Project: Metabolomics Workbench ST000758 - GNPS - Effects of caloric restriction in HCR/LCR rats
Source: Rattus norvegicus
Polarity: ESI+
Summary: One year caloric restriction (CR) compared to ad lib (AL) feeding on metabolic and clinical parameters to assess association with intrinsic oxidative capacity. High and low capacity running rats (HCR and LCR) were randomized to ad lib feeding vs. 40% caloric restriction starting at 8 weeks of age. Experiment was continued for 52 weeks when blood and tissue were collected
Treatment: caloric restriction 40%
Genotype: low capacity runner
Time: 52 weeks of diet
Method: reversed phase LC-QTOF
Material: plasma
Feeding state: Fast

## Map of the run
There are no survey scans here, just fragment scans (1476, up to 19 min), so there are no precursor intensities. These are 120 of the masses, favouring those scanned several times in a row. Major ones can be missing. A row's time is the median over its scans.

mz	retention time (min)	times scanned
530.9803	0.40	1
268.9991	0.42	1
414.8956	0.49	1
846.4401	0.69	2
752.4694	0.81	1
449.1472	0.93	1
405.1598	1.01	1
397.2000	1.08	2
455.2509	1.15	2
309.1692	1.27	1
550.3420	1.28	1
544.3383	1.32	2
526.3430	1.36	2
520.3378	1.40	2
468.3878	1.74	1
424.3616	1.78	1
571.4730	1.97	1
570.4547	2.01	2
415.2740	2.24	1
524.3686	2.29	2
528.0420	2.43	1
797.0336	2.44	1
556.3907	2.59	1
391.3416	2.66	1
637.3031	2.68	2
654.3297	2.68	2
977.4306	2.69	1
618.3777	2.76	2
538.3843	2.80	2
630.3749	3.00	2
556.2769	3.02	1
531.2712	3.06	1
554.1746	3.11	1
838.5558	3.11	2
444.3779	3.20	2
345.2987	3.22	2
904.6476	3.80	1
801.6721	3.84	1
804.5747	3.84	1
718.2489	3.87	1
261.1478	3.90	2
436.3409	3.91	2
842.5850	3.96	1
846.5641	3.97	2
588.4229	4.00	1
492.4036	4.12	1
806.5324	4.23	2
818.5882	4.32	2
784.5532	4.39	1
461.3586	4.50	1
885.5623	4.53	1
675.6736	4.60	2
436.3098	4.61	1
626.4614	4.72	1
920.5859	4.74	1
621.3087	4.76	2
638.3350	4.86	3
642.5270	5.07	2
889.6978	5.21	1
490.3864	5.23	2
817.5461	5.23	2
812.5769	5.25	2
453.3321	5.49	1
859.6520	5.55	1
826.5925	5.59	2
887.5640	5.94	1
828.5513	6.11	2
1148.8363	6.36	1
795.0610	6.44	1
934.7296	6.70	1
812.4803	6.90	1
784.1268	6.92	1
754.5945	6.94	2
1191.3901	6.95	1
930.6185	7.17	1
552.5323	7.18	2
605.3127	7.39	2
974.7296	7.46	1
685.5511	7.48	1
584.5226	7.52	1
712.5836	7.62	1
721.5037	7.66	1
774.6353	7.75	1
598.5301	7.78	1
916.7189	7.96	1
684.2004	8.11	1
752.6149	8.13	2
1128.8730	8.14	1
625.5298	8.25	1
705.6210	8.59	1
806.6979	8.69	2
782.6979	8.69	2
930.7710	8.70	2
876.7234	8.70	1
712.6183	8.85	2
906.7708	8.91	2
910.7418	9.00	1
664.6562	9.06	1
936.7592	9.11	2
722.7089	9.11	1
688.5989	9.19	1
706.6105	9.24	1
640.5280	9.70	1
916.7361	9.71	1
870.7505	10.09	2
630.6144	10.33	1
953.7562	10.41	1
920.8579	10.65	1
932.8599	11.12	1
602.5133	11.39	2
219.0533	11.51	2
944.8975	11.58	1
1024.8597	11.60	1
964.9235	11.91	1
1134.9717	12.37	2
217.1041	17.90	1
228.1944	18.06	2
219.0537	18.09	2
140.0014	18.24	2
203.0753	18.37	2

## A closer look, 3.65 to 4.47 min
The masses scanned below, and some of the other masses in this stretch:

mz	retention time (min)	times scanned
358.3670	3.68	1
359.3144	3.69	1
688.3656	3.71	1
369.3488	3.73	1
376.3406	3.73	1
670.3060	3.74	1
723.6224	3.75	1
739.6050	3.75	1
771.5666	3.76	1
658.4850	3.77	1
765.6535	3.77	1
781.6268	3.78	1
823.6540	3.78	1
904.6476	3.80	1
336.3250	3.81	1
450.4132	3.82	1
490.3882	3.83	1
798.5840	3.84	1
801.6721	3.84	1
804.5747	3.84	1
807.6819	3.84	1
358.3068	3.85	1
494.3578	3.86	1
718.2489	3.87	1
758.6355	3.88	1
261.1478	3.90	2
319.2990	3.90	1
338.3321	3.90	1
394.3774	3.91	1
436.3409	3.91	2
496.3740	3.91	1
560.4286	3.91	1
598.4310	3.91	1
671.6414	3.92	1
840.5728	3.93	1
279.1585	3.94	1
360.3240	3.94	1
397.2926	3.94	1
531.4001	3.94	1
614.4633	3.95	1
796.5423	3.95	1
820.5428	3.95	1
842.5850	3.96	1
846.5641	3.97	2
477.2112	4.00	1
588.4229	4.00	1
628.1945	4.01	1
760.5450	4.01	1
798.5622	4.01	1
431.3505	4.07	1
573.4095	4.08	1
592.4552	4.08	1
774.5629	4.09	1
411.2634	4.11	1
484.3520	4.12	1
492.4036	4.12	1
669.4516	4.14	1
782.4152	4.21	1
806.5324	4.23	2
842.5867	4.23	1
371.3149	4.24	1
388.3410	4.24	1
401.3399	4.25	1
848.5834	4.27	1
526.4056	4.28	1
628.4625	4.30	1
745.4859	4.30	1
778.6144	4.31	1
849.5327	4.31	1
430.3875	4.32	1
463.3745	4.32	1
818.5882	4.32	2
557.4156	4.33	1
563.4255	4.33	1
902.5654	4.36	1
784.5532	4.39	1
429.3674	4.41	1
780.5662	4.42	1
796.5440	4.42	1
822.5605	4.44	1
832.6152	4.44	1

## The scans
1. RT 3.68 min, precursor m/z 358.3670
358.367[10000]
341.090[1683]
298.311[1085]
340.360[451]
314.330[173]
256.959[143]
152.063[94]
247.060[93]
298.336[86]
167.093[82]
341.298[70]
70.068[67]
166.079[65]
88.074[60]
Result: The ion is C22H48NO2+.

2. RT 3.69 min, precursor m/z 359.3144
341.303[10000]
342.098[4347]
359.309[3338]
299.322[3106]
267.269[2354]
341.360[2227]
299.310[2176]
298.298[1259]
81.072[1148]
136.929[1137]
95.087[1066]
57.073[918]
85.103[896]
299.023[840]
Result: The ion is C21H43O4+. This scan alone may not settle the call.

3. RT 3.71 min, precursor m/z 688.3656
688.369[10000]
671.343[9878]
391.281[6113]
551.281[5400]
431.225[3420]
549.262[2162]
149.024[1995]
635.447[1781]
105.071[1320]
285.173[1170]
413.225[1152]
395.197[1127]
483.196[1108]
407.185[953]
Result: Losses from the precursor: NH3 to 671.343. Fragments with one fitting formula: 105.071 C8H9+. No confident formula. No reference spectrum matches.

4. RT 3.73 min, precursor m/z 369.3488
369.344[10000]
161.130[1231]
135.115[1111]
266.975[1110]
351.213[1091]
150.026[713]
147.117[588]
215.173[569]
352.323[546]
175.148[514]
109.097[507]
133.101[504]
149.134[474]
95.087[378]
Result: Losses from the precursor: NH3 to 352.323. Fragments with one fitting formula: 147.117 C11H15+, 133.101 C10H13+. No confident formula. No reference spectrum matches.

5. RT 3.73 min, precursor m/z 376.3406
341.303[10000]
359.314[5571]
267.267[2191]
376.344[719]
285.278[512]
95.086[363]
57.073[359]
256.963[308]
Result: Ion C21H46NO4+, likely [M+NH4]+ of C21H42O4; structure open. (p = 1.00). Class: Glycerolipids.
Peaks:
m/z 376.344 C21H46NO4+ (precursor)
m/z 359.314 C21H43O4+
m/z 341.303 C21H41O3+
m/z 285.278 C18H37O2+
m/z 267.267 C18H35O+

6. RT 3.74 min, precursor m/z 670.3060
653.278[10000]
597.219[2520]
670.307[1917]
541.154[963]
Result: Ranked ion formulas (unconfirmed): C32H48NO14+, score 0.47. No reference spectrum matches.

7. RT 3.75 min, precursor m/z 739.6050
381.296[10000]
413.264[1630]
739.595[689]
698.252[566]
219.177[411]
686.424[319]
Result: Elutes with scan 5, and the two masses fit one molecule, C21H42O4, as [M+NH4]+ there and [2M+Na]+ here. That would make the ion C42H84NaO8+.
Peaks:
m/z 381.296 C21H42NaO4+

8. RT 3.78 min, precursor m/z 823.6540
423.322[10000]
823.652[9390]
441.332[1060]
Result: Best ion formula, uncertain: C54H88NaO4+. (p = 0.81).
Peaks:
m/z 823.652 C54H88NaO4+ (precursor)
m/z 441.332 C27H46NaO3+
m/z 423.322 C27H44NaO2+

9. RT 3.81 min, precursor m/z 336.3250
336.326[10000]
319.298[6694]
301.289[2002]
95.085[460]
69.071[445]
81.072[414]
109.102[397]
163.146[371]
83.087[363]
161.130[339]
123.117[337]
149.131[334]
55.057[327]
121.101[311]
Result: The ion is C22H42NO+. (p = 0.99).
Peaks:
m/z 336.326 C22H42NO+ (precursor)
m/z 319.298 C22H39O+
m/z 301.289 C22H37+
m/z 123.117 C9H15+
m/z 121.101 C9H13+
m/z 109.102 C8H13+
m/z 95.085 C7H11+
m/z 69.071 C5H9+

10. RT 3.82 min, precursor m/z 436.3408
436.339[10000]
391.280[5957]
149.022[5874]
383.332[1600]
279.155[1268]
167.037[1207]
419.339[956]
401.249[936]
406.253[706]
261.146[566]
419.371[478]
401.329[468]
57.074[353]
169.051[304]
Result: Best ion formula, uncertain: C26H46NO4+. This scan alone may not settle the call.

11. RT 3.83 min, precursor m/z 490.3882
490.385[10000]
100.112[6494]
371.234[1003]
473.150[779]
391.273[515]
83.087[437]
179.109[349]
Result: Ion C30H52NO4+, likely [M+H]+ of C30H51NO4; structure open. (p = 0.91).
Peaks:
m/z 490.385 C30H52NO4+ (precursor)
m/z 100.112 C6H14N+

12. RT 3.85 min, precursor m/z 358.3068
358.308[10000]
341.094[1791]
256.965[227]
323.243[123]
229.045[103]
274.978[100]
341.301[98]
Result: The ion is C22H41NNaO+. Another ion of the same compound would help confirm this.

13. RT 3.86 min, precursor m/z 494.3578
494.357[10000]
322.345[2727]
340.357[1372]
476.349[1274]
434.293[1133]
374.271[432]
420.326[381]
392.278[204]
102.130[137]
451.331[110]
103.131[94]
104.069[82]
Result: Likely the lipid LPE O-20:1 (C25H52NO6P, [M+H]+). (p = 0.88).
Peaks:
m/z 494.357 C25H53NO6P+ (precursor)
m/z 476.349 C25H51NO5P+
m/z 420.326 C22H47NO4P+
m/z 340.357 C22H46NO+
m/z 322.345 C22H44N+

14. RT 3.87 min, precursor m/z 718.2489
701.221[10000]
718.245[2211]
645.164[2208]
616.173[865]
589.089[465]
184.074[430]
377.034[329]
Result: Ranked ion formulas (unconfirmed): C26H44N3O20+, score 0.26; C29H45NNaO18+, score 0.13. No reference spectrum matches.

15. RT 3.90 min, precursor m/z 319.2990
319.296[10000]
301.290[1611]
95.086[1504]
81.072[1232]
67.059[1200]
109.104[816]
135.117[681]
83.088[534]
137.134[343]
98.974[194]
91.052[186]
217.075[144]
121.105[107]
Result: Losses from the precursor: H2O to 301.290. Fragments with one fitting formula: 135.117 C10H15+, 95.086 C7H11+. No confident formula. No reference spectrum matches.

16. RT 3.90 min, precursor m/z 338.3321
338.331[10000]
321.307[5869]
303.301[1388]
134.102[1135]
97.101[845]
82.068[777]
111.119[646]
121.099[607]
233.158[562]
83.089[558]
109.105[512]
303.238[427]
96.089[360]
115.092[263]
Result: Losses from the precursor: NH3 to 321.307. Fragments with one fitting formula: 97.101 C7H13+. No confident formula. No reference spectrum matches.

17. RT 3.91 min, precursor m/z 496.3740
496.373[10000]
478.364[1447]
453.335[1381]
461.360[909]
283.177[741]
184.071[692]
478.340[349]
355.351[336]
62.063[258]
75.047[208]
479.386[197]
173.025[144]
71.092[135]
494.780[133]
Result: The ion is C25H55NO6P+. (p = 0.93). Class: Glycerophospholipids.
Peaks:
m/z 496.373 C25H55NO6P+ (precursor)
m/z 478.364 C25H53NO5P+
m/z 453.335 C23H50O6P+

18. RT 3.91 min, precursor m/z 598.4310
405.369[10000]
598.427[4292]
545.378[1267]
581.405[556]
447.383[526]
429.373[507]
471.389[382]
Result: Best ion formula, uncertain: C33H60NO8+. This scan alone may not settle the call.

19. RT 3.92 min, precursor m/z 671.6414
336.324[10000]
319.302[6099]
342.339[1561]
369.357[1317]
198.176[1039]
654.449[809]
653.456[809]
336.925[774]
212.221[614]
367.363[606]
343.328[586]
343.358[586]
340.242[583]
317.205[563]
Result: The ion is C44H83N2O2+. (p = 0.98).
Peaks:
m/z 343.358 C22H47O2+
m/z 342.339 C21H44NO2+
m/z 336.324 C22H42NO+

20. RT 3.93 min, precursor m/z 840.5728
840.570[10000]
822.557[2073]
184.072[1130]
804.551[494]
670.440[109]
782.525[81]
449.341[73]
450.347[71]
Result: Best ion formula, uncertain: C46H83NO10P+. Another ion of the same compound would help confirm this.

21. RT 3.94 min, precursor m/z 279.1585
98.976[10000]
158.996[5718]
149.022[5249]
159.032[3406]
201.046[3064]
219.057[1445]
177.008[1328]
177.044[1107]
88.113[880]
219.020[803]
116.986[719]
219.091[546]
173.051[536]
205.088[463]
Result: Reads as calcium adduct ion (CaC10H27N2O4+). (p = 0.73)

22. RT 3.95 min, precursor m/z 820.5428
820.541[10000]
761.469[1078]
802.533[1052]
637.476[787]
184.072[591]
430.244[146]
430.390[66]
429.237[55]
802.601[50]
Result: Likely the lipid PC 36:4;O (C44H80NO9P, [M+Na]+). (p = 0.86).
Peaks:
m/z 820.541 C44H80NNaO9P+ (precursor)
m/z 802.533 C44H78NNaO8P+
m/z 761.469 C41H71NaO9P+
m/z 430.390 C25H52NO4+
m/z 184.072 C10H11NNaO+

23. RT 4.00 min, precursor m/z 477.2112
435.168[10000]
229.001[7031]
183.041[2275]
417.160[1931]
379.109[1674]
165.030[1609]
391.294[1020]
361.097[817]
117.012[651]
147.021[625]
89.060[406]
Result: Best ion formula, uncertain: C22H39O7P2+. (p = 0.74).
Peaks:
m/z 435.168 C19H33O7P2+
m/z 417.160 C19H31O6P2+
m/z 379.109 C15H25O7P2+
m/z 361.097 C15H23O6P2+
m/z 229.001 C5H11O6P2+
m/z 165.030 C5H10O4P+
m/z 147.021 C5H8O3P+
m/z 89.060 C4H9O2+

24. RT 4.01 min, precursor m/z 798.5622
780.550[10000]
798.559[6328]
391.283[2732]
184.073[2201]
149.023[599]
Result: Comes out with scan 22, and together they fit one molecule, C44H80NO9P, as [M+Na]+ there and [M+H]+ here. The ion is then C44H81NO9P+.
Peaks:
m/z 798.559 C44H81NO9P+ (precursor)
m/z 780.550 C44H79NO8P+
m/z 391.283 C24H39O4+
m/z 184.073 C5H15NO4P+
m/z 149.023 C8H5O3+

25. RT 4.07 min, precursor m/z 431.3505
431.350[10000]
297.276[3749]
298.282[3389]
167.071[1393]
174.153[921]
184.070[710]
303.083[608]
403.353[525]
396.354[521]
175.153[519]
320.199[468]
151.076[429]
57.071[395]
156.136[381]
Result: Fragments with one fitting formula: 151.076 C9H11O2+, 57.071 C4H9+. No confident formula. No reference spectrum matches.

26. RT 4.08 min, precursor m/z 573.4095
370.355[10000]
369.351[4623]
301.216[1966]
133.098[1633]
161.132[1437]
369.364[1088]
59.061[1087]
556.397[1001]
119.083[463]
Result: Fragments with one fitting formula: 161.132 C12H17+, 59.061 C2H7N2+. No confident formula. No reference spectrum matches.

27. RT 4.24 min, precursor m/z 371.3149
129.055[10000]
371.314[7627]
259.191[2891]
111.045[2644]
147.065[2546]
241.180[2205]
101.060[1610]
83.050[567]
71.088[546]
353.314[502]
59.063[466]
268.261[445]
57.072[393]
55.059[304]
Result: Putatively Di(2-ethylhexyl) adipate (C22H42O4, [M+H]+): CCCCC(CC)COC(=O)CCCCC(=O)OCC(CC)CCCC Stereochemistry is not determined. Class: Lipids and lipid-like molecules / Fatty Acyls.
Peaks:
m/z 371.314 C22H43O4+ (precursor)
m/z 259.191 C14H27O4+ (*OC(=O)CCCCC(=O)OCC(CC)CCCC)
m/z 241.180 C14H25O3+ (*C(=O)CCCCC(=O)OCC(CC)CCCC)
m/z 147.065 C6H11O4+
m/z 129.055 C6H9O3+
m/z 111.045 C6H7O2+
m/z 101.060 C5H9O2+

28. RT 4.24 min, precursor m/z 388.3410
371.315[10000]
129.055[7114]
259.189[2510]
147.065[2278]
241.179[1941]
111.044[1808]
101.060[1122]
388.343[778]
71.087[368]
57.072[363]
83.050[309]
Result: Comes out with scan 27, and together they fit one molecule, C22H42O4, as [M+H]+ there and [M+NH4]+ here. So this ion is probably C22H46NO4+.
Peaks:
m/z 388.343 C22H46NO4+ (precursor)
m/z 371.315 C22H43O4+
m/z 259.189 C14H27O4+
m/z 147.065 C6H11O4+
m/z 129.055 C6H9O3+
m/z 111.044 C6H7O2+
m/z 101.060 C5H9O2+

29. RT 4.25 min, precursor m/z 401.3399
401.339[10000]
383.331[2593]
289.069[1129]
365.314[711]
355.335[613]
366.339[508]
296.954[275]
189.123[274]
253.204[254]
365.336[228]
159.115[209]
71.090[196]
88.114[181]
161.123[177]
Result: The ion is C27H45O2+. (p = 1.00). Class: Steroids and steroid derivatives.
Peaks:
m/z 401.339 C27H45O2+ (precursor)
m/z 383.331 C27H43O+
m/z 355.335 C26H43+
Ranked candidates:
alfacalcidol, C=C1C(=CC=C2CCCC3(C)C2CCC3C(C)CCCC(C)C)CC(O)CC1O as [M+H]+ (0.27)
cholestan-6-oxo-3,5-diol (LMST01010126), CC(C)CCCC(C)C1CCC2C3CC(=O)C4(O)CC(O)CCC4(C)C3CCC12C as [M+H-H2O]+ (0.08)
7-Dehydrocholesterol 5,6-oxide, CC(C)CCCC(C)C1CCC2C3=CC4OC45CC(O)CCC5(C)C3CCC21C as [M+H]+ (0.08)
cholesta-5,7-dien-3beta,25-diol, CC(CCCC(C)(C)O)C1CCC2C3=CC=C4CC(O)CCC4(C)C3CCC21C as [M+H]+ (0.05)
Cholesta-5,7-diene-1,3-diol, CC(C)CCCC(C)C1CCC2C3=CC=C4CC(O)CC(O)C4(C)C3CCC21C as [M+H]+ (0.03)
other (0.49)

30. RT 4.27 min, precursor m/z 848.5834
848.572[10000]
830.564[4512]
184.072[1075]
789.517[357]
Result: Likely the lipid PC 40:7;O (C48H82NO9P, [M+H]+). (p = 0.85).
Peaks:
m/z 848.572 C48H83NO9P+ (precursor)
m/z 830.564 C48H81NO8P+
m/z 184.072 C5H15NO4P+

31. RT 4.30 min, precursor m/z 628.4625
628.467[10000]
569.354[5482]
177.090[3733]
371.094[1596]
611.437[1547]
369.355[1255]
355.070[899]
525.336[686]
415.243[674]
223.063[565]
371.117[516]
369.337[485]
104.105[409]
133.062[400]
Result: Losses from the precursor: NH3 to 611.437. No confident formula. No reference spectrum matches.

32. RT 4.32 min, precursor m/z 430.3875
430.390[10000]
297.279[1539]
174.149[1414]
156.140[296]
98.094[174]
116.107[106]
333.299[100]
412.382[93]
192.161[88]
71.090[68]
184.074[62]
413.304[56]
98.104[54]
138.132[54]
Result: Ion C25H52NO4+, likely [M+H]+ of C25H51NO4; structure open. (p = 0.97). Class: Fatty Acyls.
Peaks:
m/z 430.390 C25H52NO4+ (precursor)
m/z 412.382 C25H50NO3+
m/z 333.299 C19H41O4+
m/z 297.279 C19H37O2+
m/z 174.149 C9H20NO2+
m/z 116.107 C6H14NO+
Ranked candidates for C25H51NO4 [M+H]+:
CCCCCCCCCCCCCCCC(=O)OC(C)CN(CC(C)O)CC(C)O (in silico) (0.17)
other (0.83)

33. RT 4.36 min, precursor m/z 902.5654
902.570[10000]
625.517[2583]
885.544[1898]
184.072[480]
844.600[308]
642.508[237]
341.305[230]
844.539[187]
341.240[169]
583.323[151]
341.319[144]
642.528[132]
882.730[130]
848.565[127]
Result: Best ion formula, uncertain: C47H85NO13P+. Another ion of the same compound would help confirm this. (p = 0.59).
Peaks:
m/z 902.570 C47H85NO13P+ (precursor)
m/z 885.544 C47H82O13P+
m/z 848.565 C44H83NO12P+
m/z 844.539 C44H79NO12P+
m/z 583.323 C27H52O11P+
m/z 341.319 C25H41+
m/z 341.305 C21H41O3+
m/z 184.072 C5H15NO4P+

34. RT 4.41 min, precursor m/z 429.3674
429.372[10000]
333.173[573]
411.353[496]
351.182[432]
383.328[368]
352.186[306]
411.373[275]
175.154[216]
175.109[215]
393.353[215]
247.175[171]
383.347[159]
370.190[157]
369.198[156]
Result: Best ion formula, uncertain: C29H49O2+. This spectrum alone may not be enough to confirm it.

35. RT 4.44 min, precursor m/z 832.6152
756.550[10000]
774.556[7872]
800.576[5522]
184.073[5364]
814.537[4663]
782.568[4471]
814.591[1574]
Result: Formula only (level 4): ion C49H87NO7P+; adduct uncertain.
Peaks:
m/z 814.591 C49H83O7P+•
m/z 800.576 C48H81O7P+•
m/z 774.556 C46H79O7P+•
m/z 756.550 C46H77O6P+•
m/z 184.073 C5H15NO4P+

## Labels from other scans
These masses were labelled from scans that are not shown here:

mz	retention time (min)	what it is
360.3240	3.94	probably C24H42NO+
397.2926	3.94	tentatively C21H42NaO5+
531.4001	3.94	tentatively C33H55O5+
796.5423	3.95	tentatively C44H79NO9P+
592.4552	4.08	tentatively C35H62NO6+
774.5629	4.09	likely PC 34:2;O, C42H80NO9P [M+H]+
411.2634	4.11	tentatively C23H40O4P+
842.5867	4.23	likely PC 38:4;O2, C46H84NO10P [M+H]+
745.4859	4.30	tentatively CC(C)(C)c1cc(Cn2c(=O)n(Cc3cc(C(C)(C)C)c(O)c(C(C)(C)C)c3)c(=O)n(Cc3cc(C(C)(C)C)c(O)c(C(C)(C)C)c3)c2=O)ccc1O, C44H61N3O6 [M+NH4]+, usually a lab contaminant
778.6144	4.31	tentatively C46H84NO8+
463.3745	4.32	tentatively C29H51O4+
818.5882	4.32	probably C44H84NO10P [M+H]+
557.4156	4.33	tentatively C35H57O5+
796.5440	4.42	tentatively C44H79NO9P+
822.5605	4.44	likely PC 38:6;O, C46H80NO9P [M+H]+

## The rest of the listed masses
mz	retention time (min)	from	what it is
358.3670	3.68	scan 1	probably C22H48NO2+
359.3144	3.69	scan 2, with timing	probably [M+H]+ of the molecule that gives 376.3406 (C21H42O4)
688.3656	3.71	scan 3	unassigned
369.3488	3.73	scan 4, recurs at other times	unassigned (perhaps background, or a peak's tail)
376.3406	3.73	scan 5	probably C21H42O4 [M+NH4]+
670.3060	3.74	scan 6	unassigned
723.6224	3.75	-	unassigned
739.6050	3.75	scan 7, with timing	probably [2M+Na]+ of the molecule that gives 376.3406 (C21H42O4)
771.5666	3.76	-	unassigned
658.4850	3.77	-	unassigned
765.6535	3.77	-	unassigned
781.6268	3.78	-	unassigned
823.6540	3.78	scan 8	tentatively C54H88NaO4+
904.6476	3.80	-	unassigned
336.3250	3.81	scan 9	C22H42NO+
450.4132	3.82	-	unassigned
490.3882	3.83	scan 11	probably C30H51NO4 [M+H]+
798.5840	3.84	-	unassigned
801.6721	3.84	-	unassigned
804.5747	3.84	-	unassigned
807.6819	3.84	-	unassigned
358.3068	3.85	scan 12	probably C22H41NNaO+
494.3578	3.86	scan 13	likely LPE O-20:1, C25H52NO6P [M+H]+
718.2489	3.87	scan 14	unassigned
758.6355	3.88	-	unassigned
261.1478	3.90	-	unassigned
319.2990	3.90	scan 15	unassigned
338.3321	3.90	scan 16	unassigned
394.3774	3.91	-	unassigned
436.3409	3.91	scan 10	tentatively C26H46NO4+
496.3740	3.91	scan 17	C25H55NO6P+
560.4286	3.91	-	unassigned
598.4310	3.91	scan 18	tentatively C33H60NO8+
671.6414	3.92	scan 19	C44H83N2O2+
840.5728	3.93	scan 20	tentatively C46H83NO10P+
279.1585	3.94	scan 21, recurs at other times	probably a calcium adduct ion (perhaps background, or a peak's tail)
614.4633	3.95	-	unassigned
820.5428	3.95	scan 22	likely PC 36:4;O, C44H80NO9P [M+Na]+
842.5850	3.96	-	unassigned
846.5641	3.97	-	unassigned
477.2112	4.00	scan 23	tentatively C22H39O7P2+
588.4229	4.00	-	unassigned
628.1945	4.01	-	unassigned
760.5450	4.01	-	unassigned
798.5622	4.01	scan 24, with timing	probably [M+H]+ of the molecule that gives 820.5428 (likely PC 36:4;O)
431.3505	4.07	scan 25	unassigned
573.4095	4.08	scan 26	unassigned
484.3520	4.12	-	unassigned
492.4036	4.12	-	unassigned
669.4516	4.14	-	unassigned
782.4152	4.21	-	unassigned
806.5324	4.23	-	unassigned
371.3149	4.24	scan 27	putatively Di(2-ethylhexyl) adipate, C22H42O4 [M+H]+, usually a lab contaminant
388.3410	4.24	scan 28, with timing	probably [M+NH4]+ of the molecule that gives 371.3149 (putatively Di(2-ethylhexyl) adipate), usually a lab contaminant
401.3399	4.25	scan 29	C27H45O2+
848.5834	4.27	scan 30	likely PC 40:7;O, C48H82NO9P [M+H]+
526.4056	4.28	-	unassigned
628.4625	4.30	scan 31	unassigned
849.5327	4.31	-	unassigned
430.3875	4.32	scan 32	probably C25H51NO4 [M+H]+
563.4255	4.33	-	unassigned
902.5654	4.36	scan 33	tentatively C47H85NO13P+
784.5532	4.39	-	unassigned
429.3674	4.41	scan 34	tentatively C29H49O2+
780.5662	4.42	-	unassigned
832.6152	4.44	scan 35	C49H87NO7P+

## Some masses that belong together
- At 3.73 min, 3 masses probably come from one molecule, C21H42O4: 376.3406 [M+NH4]+, 359.3144 [M+H]+ and 739.6050 [2M+Na]+.
- At 3.95 min, 2 masses probably come from one molecule, likely PC 36:4;O (C44H80NO9P): 820.5428 [M+Na]+ and 798.5622 [M+H]+.
- At 4.24 min, 2 masses probably come from one molecule, putatively Di(2-ethylhexyl) adipate (C22H42O4), usually a lab contaminant: 371.3149 [M+H]+ and 388.3410 [M+NH4]+.